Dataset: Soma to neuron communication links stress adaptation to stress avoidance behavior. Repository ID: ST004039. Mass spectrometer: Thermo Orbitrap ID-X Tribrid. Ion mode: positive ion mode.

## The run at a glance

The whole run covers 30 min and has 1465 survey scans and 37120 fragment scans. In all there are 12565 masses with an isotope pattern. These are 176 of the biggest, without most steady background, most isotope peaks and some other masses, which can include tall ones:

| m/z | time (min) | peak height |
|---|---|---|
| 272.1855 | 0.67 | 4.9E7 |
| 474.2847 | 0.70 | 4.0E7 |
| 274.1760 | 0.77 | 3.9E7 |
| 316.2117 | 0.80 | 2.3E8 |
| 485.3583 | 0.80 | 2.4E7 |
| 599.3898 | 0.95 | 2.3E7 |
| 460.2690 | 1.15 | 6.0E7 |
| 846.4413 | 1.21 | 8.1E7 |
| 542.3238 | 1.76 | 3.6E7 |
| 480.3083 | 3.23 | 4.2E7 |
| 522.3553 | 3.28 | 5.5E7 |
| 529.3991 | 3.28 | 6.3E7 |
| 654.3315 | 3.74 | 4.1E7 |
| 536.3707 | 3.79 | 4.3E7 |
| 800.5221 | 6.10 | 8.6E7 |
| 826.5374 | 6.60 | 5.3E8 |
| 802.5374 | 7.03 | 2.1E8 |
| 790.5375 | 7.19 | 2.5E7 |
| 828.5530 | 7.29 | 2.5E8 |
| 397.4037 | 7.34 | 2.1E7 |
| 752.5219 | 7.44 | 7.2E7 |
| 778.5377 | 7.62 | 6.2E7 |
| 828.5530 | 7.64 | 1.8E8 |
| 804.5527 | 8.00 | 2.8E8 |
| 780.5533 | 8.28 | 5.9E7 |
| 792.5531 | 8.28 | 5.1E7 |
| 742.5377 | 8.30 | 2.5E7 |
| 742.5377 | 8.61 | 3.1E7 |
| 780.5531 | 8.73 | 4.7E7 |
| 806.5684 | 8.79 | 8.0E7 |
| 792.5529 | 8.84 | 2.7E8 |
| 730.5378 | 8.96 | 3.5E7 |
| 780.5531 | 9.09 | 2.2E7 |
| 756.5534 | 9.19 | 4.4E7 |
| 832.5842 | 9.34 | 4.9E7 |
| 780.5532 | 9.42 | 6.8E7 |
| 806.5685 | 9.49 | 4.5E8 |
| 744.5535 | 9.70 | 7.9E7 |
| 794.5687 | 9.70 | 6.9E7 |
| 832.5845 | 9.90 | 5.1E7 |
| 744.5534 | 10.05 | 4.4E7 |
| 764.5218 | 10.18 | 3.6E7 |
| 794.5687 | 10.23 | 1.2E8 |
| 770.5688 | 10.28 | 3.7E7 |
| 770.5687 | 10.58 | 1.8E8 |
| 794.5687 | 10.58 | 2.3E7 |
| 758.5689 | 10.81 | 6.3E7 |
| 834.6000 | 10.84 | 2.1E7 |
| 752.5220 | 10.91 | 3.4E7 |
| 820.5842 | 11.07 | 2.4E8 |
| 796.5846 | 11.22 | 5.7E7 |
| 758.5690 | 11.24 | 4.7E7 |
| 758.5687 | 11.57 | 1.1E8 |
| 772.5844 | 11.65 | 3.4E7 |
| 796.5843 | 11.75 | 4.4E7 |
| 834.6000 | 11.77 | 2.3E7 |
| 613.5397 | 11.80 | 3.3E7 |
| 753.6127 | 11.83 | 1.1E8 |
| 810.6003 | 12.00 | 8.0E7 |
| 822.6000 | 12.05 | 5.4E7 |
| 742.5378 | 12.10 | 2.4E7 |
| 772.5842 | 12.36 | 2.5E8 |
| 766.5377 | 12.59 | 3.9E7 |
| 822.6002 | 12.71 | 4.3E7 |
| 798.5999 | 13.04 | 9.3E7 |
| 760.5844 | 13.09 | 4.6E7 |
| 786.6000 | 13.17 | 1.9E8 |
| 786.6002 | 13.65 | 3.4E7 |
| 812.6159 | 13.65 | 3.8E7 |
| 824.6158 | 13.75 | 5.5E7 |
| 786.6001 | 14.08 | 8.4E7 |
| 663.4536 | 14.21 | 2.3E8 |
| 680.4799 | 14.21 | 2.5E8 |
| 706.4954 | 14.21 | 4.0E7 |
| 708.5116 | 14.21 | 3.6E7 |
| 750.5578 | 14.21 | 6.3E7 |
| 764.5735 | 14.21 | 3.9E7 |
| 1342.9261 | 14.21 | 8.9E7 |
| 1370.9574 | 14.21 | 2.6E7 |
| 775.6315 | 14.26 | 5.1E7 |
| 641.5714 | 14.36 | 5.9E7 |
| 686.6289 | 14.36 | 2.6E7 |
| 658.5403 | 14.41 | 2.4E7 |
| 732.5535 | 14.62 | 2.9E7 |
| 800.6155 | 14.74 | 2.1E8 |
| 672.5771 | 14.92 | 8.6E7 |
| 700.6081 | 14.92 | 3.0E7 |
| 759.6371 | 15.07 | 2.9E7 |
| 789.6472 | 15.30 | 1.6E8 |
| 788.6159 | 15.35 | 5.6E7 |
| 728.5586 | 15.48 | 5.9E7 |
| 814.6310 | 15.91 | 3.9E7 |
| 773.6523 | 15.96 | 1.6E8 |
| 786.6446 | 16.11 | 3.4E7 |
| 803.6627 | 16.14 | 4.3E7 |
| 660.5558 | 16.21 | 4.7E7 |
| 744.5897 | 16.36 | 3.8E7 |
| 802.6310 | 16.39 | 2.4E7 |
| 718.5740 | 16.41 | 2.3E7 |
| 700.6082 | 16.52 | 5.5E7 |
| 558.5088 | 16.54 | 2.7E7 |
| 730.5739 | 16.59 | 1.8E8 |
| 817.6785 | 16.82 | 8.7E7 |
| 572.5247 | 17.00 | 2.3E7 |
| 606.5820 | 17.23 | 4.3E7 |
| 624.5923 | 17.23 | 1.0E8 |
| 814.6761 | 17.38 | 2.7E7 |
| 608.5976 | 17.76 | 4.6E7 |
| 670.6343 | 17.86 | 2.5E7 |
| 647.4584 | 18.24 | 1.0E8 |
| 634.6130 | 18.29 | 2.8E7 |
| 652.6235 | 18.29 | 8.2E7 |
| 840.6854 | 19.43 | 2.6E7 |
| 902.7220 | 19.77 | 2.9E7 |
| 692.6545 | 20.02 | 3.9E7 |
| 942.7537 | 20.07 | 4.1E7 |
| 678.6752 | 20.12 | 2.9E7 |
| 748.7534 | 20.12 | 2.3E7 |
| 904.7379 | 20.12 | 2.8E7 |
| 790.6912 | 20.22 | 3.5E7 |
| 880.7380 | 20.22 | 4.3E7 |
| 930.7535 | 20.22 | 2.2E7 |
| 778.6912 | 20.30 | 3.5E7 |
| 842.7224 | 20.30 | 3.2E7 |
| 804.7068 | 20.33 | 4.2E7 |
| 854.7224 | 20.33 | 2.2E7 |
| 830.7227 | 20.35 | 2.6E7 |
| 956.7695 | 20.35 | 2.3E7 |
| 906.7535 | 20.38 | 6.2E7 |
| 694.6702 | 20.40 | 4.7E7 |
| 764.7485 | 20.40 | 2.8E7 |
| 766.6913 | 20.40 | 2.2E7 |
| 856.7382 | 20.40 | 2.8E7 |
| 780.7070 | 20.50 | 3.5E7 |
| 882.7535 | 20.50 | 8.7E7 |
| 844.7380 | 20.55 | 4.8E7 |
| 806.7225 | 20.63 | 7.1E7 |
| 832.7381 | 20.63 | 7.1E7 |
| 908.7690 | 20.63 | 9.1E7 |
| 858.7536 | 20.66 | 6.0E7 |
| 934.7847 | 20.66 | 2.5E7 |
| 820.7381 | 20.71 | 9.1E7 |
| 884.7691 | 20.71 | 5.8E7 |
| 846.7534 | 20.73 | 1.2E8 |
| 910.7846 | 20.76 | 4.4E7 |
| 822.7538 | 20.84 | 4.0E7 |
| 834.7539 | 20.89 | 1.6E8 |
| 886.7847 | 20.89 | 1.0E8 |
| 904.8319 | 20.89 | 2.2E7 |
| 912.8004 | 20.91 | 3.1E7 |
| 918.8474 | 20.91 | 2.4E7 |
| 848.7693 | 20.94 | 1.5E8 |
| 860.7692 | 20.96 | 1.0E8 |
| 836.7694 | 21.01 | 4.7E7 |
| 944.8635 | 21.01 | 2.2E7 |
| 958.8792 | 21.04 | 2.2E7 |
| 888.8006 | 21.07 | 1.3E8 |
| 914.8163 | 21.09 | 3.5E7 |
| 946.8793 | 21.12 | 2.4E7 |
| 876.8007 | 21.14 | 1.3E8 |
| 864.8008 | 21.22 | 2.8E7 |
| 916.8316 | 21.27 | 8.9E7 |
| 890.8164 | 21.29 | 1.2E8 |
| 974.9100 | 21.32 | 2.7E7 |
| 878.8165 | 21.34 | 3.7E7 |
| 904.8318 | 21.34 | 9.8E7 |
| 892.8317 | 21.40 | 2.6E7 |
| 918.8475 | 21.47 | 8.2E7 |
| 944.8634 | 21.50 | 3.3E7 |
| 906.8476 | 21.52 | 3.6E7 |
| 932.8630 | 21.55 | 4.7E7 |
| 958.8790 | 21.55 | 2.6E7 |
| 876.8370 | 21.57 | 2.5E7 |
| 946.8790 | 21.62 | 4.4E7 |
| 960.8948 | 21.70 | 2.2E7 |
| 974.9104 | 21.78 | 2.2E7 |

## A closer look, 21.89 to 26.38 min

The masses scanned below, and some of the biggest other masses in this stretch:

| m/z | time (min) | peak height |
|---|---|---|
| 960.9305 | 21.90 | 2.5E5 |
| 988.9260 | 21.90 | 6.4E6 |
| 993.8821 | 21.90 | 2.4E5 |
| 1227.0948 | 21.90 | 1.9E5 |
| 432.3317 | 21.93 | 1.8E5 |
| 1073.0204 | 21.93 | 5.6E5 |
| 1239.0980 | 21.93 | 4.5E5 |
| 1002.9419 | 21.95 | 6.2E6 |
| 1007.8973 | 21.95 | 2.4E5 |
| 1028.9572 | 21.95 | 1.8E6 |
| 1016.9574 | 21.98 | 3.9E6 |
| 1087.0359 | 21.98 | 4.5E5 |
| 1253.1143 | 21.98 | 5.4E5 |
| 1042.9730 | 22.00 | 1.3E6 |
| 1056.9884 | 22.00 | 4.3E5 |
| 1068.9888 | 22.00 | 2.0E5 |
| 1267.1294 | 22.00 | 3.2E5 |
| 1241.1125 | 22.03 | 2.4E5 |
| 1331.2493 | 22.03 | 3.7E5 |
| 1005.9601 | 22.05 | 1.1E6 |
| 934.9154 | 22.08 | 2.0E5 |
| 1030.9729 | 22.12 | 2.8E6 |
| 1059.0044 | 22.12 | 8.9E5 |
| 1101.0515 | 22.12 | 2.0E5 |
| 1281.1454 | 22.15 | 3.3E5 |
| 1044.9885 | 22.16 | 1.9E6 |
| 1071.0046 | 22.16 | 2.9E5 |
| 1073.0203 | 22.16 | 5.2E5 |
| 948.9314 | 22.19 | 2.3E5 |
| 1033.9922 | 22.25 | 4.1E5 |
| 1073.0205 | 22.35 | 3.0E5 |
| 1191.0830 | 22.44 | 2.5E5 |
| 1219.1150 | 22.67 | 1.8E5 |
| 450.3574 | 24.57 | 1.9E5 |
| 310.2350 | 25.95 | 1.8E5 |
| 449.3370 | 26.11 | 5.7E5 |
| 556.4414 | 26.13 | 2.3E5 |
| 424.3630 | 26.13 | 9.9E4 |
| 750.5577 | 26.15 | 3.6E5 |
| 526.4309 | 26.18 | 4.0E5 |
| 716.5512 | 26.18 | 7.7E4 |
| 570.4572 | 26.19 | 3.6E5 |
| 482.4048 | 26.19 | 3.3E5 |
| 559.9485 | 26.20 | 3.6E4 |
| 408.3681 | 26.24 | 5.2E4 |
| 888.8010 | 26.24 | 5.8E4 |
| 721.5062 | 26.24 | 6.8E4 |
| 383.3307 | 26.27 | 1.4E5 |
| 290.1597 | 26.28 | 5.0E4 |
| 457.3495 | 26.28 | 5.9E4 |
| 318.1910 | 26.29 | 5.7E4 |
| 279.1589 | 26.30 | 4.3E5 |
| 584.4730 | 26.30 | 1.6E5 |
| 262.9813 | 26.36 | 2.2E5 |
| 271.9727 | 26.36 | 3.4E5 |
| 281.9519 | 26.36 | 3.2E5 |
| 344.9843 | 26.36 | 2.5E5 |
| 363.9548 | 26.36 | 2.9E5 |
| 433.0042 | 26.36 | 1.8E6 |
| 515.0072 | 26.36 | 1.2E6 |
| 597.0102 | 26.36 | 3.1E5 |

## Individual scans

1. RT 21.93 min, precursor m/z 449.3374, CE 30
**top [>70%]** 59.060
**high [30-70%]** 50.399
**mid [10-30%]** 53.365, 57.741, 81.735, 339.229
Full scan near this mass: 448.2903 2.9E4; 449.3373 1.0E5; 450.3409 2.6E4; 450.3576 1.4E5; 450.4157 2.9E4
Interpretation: Tentative composition C26H45N2O4+. This scan alone may not settle the call.

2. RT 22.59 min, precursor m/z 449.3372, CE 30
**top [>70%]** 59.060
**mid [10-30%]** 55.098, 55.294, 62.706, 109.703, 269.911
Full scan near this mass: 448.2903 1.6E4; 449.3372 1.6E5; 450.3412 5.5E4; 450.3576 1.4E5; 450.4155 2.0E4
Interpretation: Tentative composition C26H45N2O4+. This scan alone may not settle the call.
Peaks: 59.060 = C2H7N2+

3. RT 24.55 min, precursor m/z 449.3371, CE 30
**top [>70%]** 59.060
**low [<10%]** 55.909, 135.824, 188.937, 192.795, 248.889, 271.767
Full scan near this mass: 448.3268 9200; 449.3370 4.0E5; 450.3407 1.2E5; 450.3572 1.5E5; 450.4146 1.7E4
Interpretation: Tentative composition C26H45N2O4+.
Possible structures for C26H41NO4 [M+NH4]+ (probability): CC(CCC(=O)NCC(=O)O)C1CCC2C3CC=C4CC(O)CCC4(C)C3CCC12C 0.11; not listed 0.89
Peaks: 59.060 = C2H7N2+

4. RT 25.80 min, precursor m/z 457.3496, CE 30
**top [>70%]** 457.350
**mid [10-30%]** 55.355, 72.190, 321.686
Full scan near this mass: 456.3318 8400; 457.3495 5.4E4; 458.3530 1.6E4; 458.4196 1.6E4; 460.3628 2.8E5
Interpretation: The ion is C24H50NaO6+. This ion alone may not settle the call.

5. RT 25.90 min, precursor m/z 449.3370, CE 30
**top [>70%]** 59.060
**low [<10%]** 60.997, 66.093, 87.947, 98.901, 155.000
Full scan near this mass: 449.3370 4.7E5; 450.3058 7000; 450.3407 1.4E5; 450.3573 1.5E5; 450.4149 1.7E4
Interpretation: Tentative composition C26H45N2O4+. This scan alone may not settle the call.
Peaks: 59.060 = C2H7N2+

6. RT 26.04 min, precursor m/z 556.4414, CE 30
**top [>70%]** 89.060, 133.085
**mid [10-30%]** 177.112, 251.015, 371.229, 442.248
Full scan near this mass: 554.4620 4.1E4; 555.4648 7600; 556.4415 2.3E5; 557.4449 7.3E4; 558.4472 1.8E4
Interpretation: [M+NH4]+ of C28H58O9; probably Octaethylene glycol monododecyl ether, CCCCCCCCCCCCOCCOCCOCCOCCOCCOCCOCCOCCO or a near isomer. Likely class: Organooxygen compounds.
Peaks: 177.112 = C8H17O4+; 133.085 = C6H13O3+; 89.060 = C4H9O2+

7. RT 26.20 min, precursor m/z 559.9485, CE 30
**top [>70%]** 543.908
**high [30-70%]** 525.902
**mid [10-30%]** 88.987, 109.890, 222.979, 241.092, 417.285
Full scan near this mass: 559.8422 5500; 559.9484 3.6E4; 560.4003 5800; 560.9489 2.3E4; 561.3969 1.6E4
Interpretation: Reads as inorganic or metal-containing ion.

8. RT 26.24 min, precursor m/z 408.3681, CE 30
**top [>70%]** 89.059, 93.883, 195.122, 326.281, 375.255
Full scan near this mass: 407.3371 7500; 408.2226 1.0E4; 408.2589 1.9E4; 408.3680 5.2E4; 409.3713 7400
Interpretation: Tentative composition C22H50NO5+.
Possible structures for C22H46O5 [M+NH4]+ (probability): 2-[2-[2-(2-tetradecoxyethoxy)ethoxy]ethoxy]ethanol, CCCCCCCCCCCCCCOCCOCCOCCOCCO 0.44; not listed 0.56
Peaks: 195.122 = C8H19O5+

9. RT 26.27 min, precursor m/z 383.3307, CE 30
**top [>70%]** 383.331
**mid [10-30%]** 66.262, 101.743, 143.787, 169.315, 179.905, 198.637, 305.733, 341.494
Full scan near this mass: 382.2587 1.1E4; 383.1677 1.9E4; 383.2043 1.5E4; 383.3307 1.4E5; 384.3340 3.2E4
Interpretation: Tentative composition C27H43O+. This scan alone may not settle the call. Much of the strong signal is not assigned to this ion.

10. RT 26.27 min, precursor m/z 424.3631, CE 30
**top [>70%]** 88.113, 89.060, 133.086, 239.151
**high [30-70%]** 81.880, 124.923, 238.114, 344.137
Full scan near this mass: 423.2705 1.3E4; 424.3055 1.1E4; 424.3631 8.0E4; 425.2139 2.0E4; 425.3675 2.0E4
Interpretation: Tentative composition C22H50NO6+.

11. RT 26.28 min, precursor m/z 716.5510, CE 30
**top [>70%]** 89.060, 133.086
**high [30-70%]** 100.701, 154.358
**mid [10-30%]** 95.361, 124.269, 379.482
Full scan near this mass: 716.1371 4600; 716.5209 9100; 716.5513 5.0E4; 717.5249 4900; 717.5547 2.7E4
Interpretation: Tentative composition C36H78NO12+.
Peaks: 133.086 = C6H13O3+; 89.060 = C4H9O2+

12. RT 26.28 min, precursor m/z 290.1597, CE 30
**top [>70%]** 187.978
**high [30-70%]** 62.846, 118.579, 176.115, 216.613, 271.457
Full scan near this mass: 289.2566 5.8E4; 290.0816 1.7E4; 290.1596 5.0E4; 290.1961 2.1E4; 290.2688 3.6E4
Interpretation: Tentative composition C13H24NO6+. This scan alone may not settle the call. Much of the strong signal is not assigned to this ion. The spectrum may be mixed.

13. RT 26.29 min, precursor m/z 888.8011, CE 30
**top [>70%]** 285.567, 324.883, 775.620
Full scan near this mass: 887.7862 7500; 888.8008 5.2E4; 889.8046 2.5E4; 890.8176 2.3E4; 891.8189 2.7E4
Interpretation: The ion is C56H106NO6+. This scan alone may not settle the call. Much of the strong signal is not assigned to this ion.

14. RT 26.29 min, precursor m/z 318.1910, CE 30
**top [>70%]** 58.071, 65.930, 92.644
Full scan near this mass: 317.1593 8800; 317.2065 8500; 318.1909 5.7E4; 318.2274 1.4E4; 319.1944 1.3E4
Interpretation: Tentative composition C15H28NO6+. This scan alone may not settle the call. Much of the strong signal is not assigned to this ion.

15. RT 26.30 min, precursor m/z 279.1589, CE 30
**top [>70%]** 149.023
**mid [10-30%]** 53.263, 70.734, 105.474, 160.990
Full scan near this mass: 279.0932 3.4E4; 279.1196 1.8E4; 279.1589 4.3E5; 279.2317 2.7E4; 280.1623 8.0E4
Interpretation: The ion is C16H23O4+. Likely class: Benzene and substituted derivatives. This scan alone may not settle the call.
Possible structures for C16H22O4 [M+H]+ (probability): Dibutyl phthalate, CCCCOC(=O)c1ccccc1C(=O)OCCCC 0.23; Diisobutyl phthalate, CC(C)COC(=O)c1ccccc1C(=O)OCC(C)C 0.04; Octyl hydrogen phthalate, CCCCCCCCOC(=O)c1ccccc1C(=O)O 0.04; not listed 0.69
Peaks: 149.023 = C8H5O3+

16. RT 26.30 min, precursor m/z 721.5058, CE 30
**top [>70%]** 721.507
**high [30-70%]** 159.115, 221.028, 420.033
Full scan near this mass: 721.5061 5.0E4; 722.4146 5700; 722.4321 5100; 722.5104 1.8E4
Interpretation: Tentative composition C36H74NaO12+. This ion alone may not settle the call.

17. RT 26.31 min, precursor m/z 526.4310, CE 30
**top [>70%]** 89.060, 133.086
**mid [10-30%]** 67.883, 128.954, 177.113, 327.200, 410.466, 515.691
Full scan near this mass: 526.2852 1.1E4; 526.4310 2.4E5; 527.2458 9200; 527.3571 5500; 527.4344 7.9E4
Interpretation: Likely formula C27H56O8 ([M+NH4]+, ion C27H60NO8+). Likely class: Organooxygen compounds.
Possible structures for C27H56O8 [M+NH4]+ (probability): CCCCCCCCCCCCCOCCOCCOCCOCCOCCOCCOCCO 0.19; CCCCCCCCCCCC(C)OCCOCCOCCOCCOCCOCCOCCO (in silico) 0.10; not listed 0.71
Peaks: 327.200 = C14H31O8+

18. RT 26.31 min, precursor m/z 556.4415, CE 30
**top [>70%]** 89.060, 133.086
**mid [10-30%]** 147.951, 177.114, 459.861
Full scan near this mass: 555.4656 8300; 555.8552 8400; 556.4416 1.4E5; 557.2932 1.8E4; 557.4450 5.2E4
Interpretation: The ion is C28H62NO9+.
Peaks: 177.114 = C11H15NO+•; 133.086 = C6H13O3+; 89.060 = C4H9O2+

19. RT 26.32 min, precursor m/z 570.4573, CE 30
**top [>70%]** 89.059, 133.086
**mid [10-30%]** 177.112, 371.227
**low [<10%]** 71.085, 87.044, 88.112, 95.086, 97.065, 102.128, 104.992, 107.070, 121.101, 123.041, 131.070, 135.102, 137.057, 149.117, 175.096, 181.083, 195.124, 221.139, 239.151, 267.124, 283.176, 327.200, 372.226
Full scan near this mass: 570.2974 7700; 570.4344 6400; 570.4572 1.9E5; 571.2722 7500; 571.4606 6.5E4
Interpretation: Likely formula C29H60O9 ([M+NH4]+, ion C29H64NO9+). Likely class: Organooxygen compounds.
Possible structures for C29H60O9 [M+NH4]+ (probability): CCCCCCCCCCCC(C)OCCOCCOCCOCCOCCOCCOCCOCCO 0.26; CCCCCCCCCCCCCOCCOCCOCCOCCOCCOCCOCCOCCO 0.14; CCCCCCCCCCC(CC)OCCOCCOCCOCCOCCOCCOCCOCCO (in silico) 0.04; CCCCCCC(CCCCCC)OCCOCCOCCOCCOCCOCCOCCOCCO (in silico) 0.03; not listed 0.53
Peaks: 371.227 = C16H35O9+; 327.200 = C14H31O8+; 177.112 = C8H17O4+; 133.086 = C6H13O3+; 89.059 = C4H9O2+; 87.044 = C4H7O2+

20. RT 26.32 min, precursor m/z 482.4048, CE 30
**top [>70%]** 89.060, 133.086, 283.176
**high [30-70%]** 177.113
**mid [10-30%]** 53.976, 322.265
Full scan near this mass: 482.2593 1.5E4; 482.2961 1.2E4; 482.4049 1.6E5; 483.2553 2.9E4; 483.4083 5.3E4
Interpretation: Likely formula C25H52O7 ([M+NH4]+, ion C25H56NO7+). Likely class: Organooxygen compounds.
Possible structures for C25H52O7 [M+NH4]+ (probability): CCCCCCCCCCCCCOCCOCCOCCOCCOCCOCCO 0.28; CCCCCCCCCCCC(C)OCCOCCOCCOCCOCCOCCO (in silico) 0.06; not listed 0.66

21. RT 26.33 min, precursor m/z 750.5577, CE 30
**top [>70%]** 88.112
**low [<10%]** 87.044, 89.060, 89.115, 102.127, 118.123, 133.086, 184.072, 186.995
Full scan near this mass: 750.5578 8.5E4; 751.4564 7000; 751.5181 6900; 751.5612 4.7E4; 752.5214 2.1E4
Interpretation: Tentative composition C36H80NO14+. This ion alone may not settle the call.
Peaks: 88.112 = C5H14N+

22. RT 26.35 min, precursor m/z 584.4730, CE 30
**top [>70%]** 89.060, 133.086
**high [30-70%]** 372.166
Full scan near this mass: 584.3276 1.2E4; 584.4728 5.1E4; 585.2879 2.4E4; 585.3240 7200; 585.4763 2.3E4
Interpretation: Likely formula C30H62O9 ([M+NH4]+, ion C30H66NO9+).
Possible structures for C30H62O9 [M+NH4]+ (probability): CCCCCCCCCCCCCCOCCOCCOCCOCCOCCOCCOCCOCCO 0.44; CCCCCCCCOCCOCCOCCOCCOCCOCCOCCOCCOCCCCCC 0.05; CCCCCCCOCCOCCOCCOCCOCCOCCOCCOCCOCCCCCCC 0.04; not listed 0.47
Peaks: 133.086 = C6H13O3+; 89.060 = C4H9O2+

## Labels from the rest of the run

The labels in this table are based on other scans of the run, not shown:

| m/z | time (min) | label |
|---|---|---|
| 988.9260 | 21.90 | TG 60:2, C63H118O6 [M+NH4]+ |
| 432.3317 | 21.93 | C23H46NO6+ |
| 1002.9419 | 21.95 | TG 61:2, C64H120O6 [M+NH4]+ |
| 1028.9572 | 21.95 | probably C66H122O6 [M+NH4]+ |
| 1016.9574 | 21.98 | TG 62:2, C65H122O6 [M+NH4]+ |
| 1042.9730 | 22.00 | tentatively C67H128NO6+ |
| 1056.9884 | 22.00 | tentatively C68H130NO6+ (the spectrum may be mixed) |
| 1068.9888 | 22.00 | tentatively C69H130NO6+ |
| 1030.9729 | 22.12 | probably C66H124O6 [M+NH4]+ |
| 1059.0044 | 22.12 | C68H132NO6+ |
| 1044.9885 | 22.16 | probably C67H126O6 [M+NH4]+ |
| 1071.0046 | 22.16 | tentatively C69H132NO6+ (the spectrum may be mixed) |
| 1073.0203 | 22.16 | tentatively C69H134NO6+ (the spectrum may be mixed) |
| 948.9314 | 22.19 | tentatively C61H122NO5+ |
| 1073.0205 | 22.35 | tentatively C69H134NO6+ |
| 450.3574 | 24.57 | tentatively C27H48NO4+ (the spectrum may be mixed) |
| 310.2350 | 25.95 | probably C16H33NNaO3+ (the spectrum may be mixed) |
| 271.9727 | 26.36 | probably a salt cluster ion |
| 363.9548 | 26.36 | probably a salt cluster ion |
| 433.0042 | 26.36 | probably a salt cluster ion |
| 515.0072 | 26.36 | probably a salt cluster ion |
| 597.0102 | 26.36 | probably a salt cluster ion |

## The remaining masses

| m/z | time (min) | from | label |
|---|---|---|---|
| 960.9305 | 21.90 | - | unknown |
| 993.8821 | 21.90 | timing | probably [M+Na]+ of the molecule that gives 988.9260 (TG 60:2) |
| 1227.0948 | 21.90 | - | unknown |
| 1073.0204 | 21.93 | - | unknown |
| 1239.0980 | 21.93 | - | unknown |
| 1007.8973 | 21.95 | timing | probably [M+Na]+ of the molecule that gives 1002.9419 (TG 61:2) |
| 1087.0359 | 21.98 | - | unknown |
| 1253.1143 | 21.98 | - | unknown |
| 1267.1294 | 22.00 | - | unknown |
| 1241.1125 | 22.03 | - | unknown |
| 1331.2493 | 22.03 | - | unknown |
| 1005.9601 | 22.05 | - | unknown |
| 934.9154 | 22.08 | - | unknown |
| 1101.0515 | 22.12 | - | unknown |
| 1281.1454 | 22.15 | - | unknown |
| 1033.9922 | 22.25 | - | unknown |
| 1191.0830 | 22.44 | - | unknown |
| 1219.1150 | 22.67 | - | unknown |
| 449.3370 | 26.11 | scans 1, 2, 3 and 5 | tentatively C26H45N2O4+ |
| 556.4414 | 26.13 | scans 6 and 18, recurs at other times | likely Octaethylene glycol monododecyl ether or an isomer, C28H58O9 [M+NH4]+, usually a lab contaminant (perhaps background, or a peak's tail) |
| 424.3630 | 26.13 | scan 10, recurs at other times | tentatively C22H50NO6+ (perhaps background, or a peak's tail) |
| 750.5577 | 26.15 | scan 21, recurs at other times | tentatively C36H80NO14+ (perhaps background, or a peak's tail) |
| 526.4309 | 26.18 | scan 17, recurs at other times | probably C27H56O8 [M+NH4]+ (perhaps background, or a peak's tail) |
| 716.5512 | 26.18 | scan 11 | tentatively C36H78NO12+ |
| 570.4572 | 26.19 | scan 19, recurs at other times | probably C29H60O9 [M+NH4]+ (perhaps background, or a peak's tail) |
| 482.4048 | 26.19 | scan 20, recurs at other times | probably C25H52O7 [M+NH4]+ (perhaps background, or a peak's tail) |
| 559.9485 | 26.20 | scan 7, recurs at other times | probably an inorganic or metal-containing ion (perhaps background, or a peak's tail) |
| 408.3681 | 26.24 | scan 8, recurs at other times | tentatively C22H50NO5+ (perhaps background, or a peak's tail) |
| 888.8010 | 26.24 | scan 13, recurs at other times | probably C56H106NO6+ (the spectrum may be mixed) (perhaps background, or a peak's tail) |
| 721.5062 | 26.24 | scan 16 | tentatively C36H74NaO12+ |
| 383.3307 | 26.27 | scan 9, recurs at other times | tentatively C27H43O+ (the spectrum may be mixed) (perhaps background, or a peak's tail) |
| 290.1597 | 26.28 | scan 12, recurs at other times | tentatively C13H24NO6+ (the spectrum may be mixed) (perhaps background, or a peak's tail) |
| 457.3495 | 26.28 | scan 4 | probably C24H50NaO6+ |
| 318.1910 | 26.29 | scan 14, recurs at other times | tentatively C15H28NO6+ (the spectrum may be mixed) (perhaps background, or a peak's tail) |
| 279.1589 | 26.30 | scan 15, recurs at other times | probably C16H23O4+ (perhaps background, or a peak's tail) |
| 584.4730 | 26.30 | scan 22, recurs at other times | probably C30H62O9 [M+NH4]+ (perhaps background, or a peak's tail) |
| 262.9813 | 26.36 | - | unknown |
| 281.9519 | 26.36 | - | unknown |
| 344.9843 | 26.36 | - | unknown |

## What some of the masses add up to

- At 21.90 min, 2 masses probably come from one molecule, TG 60:2 (C63H118O6): 988.9260 [M+NH4]+ and 993.8821 [M+Na]+.
- At 21.95 min, 2 masses probably come from one molecule, TG 61:2 (C64H120O6): 1002.9419 [M+NH4]+ and 1007.8973 [M+Na]+.